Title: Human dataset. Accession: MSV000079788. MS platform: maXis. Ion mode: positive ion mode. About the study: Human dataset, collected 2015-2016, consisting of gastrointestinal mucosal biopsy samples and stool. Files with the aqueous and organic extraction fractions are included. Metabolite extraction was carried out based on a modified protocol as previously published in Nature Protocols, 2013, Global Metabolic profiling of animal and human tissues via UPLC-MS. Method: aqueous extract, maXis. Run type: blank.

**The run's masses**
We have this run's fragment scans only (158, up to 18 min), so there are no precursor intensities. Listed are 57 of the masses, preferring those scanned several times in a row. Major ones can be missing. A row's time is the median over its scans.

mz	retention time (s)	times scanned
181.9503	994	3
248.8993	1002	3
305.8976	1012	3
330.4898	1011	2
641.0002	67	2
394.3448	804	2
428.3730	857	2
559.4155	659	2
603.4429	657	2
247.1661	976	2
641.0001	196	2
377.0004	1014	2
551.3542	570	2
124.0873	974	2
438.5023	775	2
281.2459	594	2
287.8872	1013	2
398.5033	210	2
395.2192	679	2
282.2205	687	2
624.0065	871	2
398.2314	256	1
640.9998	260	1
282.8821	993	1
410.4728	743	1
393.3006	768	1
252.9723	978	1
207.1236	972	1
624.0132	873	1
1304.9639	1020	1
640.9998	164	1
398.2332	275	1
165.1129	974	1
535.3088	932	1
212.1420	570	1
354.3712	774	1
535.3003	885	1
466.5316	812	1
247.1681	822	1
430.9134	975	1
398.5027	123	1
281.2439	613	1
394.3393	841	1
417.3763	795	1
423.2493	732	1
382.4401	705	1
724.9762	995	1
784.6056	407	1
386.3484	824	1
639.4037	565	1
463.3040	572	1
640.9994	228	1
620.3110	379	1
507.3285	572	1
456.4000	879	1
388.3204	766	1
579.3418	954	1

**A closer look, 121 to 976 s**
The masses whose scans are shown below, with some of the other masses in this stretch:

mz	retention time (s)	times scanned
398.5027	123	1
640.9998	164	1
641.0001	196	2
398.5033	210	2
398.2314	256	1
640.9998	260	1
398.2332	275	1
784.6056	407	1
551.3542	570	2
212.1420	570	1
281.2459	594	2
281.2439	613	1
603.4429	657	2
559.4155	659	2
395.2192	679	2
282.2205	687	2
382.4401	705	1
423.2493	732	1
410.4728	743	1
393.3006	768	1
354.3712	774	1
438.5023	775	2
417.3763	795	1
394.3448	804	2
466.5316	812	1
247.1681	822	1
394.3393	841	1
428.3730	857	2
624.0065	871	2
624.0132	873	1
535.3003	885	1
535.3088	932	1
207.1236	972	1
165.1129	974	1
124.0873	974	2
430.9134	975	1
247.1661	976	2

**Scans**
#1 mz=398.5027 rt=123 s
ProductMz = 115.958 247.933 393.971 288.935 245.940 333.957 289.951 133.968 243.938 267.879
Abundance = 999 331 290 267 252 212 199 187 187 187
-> Reads as inorganic or metal-containing ion. A better scan would help confirm this. Estimated probability 0.75.

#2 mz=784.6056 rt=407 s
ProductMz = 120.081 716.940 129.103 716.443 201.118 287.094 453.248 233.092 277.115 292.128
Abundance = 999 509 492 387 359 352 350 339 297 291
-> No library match. No confident formula.

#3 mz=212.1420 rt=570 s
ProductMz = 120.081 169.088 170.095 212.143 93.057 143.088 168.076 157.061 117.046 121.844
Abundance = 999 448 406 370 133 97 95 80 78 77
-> C15H18N+; most likely C15H17N as [M+H]+. No structure assigned. Estimated probability 0.84.
Peaks:
212.143 C15H18N+ (precursor)
170.095 C12H12N+
120.081 C8H10N+

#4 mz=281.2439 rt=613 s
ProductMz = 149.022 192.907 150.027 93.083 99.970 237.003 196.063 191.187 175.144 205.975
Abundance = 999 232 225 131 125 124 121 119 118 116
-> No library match. No confident formula.

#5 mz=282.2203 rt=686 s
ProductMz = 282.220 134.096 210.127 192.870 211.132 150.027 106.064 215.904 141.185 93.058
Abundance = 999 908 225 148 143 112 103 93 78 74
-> C20H28N+; most likely C20H27N as [M+H]+. No structure assigned. Estimated probability 0.83.
Peaks:
282.220 C20H28N+ (precursor)
210.127 C15H16N+
134.096 C9H12N+
106.064 C7H8N+

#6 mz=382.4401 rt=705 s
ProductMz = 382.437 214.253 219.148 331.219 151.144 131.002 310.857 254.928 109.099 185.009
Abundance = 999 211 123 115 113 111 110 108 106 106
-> Best ion formula, uncertain: C26H56N+. Some main peaks are unassigned, so the spectrum may be mixed.

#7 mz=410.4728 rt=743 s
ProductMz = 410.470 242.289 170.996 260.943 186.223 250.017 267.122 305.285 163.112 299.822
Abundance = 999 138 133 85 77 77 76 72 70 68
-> Best ion formula, uncertain: C28H60N+. A better scan would help confirm this.

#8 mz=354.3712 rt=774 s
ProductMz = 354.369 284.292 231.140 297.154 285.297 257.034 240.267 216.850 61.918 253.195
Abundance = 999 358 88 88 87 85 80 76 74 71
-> The ion is C23H48NO+. A better scan would help confirm this.

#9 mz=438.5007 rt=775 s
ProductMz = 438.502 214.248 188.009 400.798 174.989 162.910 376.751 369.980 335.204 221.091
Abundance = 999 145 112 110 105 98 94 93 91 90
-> Best ion formula, uncertain: C30H64N+. A better scan would help confirm this.

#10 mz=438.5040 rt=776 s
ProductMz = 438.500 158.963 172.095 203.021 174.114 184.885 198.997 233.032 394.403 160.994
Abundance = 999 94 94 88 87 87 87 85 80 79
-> Best ion formula, uncertain: C30H64N+. A better scan would help confirm this.

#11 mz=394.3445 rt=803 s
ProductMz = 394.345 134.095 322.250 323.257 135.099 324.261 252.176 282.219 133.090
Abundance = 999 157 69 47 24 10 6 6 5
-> Tentatively DODPA, CC(C)(C)CC(C)(C)c1ccc(Nc2ccc(C(C)(C)CC(C)(C)C)cc2)cc1 (C28H43N, [M+H]+). Estimated probability 0.57. Class: Benzene and substituted derivatives.
Peaks:
394.345 C28H44N+ (precursor)
322.250 C23H32N+
134.095 C9H12N+
Ranked candidates for C28H43N [M+H]+:
DODPA, CC(C)(C)CC(C)(C)c1ccc(Nc2ccc(C(C)(C)CC(C)(C)C)cc2)cc1 0.57
CCCCCC(C)(C)c1ccc(Nc2ccc(C(C)(C)CCCCC)cc2)cc1 0.12
CCC(C)(C)C(C)(C)c1ccc(Nc2ccc(C(C)(C)C(C)(C)CC)cc2)cc1 0.04
not listed 0.27

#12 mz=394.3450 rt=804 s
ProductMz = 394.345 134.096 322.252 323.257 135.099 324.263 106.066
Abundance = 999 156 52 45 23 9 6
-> Tentatively DODPA, CC(C)(C)CC(C)(C)c1ccc(Nc2ccc(C(C)(C)CC(C)(C)C)cc2)cc1 (C28H43N, [M+H]+). Estimated probability 0.57.
Peaks:
394.345 C28H44N+ (precursor)
322.252 C23H32N+
134.096 C9H12N+
Ranked candidates for C28H43N [M+H]+:
DODPA, CC(C)(C)CC(C)(C)c1ccc(Nc2ccc(C(C)(C)CC(C)(C)C)cc2)cc1 0.57
CCCCCC(C)(C)c1ccc(Nc2ccc(C(C)(C)CCCCC)cc2)cc1 0.12
CCC(C)(C)C(C)(C)c1ccc(Nc2ccc(C(C)(C)C(C)(C)CC)cc2)cc1 0.04
not listed 0.27

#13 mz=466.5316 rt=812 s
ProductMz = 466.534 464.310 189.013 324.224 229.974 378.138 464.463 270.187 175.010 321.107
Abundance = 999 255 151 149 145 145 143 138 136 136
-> Best ion formula, uncertain: C32H68N+. A better scan would help confirm this. Some main peaks are unassigned, so the spectrum may be mixed.

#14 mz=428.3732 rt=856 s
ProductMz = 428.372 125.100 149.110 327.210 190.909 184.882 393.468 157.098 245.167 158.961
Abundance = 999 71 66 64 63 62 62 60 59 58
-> Best ion formula, uncertain: C25H50NO4+. A better scan would help confirm this.

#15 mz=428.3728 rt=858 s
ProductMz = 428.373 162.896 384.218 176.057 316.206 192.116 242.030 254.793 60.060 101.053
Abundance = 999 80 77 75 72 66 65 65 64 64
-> Best ion formula, uncertain: C25H50NO4+. A better scan would help confirm this.

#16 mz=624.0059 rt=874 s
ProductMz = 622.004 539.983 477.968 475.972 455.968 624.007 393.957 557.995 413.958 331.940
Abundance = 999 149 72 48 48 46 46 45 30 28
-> Reads as inorganic or metal-containing ion. Estimated probability 0.80.

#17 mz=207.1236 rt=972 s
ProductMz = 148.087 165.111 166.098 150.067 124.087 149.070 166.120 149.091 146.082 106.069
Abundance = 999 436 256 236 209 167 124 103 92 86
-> Best ion formula, uncertain: C10H15N4O+. Estimated probability 0.59.
Peaks:
166.098 C8H12N3O+
150.067 C7H8N3O+
149.070 C8H9N2O+
148.087 C8H10N3+
124.087 C6H10N3+

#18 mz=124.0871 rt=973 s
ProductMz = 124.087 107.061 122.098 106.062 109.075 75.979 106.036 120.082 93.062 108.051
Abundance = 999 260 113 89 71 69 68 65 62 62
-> C6H10N3+; most likely C6H9N3 as [M+H]+. No structure assigned.

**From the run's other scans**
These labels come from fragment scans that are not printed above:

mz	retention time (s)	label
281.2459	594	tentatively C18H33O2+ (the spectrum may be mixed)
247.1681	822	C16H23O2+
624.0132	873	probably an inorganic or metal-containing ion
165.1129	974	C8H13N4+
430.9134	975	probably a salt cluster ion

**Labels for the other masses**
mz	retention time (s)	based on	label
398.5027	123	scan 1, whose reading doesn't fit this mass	not assigned
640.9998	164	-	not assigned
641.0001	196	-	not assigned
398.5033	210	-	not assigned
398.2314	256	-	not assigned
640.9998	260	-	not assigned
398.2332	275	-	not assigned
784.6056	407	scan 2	not assigned
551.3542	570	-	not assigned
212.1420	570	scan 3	probably C15H17N [M+H]+
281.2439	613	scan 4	not assigned
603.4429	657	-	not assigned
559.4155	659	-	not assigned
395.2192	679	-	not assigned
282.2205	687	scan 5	probably C20H27N [M+H]+
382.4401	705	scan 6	tentatively C26H56N+ (the spectrum may be mixed)
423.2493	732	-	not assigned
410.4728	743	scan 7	tentatively C28H60N+
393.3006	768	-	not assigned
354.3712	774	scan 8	probably C23H48NO+
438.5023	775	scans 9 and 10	tentatively C30H64N+
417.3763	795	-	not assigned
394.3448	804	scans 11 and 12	tentatively DODPA, C28H43N [M+H]+, usually a lab contaminant
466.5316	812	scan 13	tentatively C32H68N+ (the spectrum may be mixed)
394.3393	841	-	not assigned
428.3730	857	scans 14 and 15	tentatively C25H50NO4+
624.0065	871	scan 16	probably an inorganic or metal-containing ion
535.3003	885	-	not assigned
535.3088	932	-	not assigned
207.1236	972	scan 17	tentatively C10H15N4O+
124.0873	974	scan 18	probably C6H9N3 [M+H]+
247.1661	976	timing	probably [2M+H]+ of the molecule that gives 124.0873 (C6H9N3)

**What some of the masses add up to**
- At 974 s, 2 masses probably come from one molecule, C6H9N3: 124.0873 [M+H]+ and 247.1661 [2M+H]+.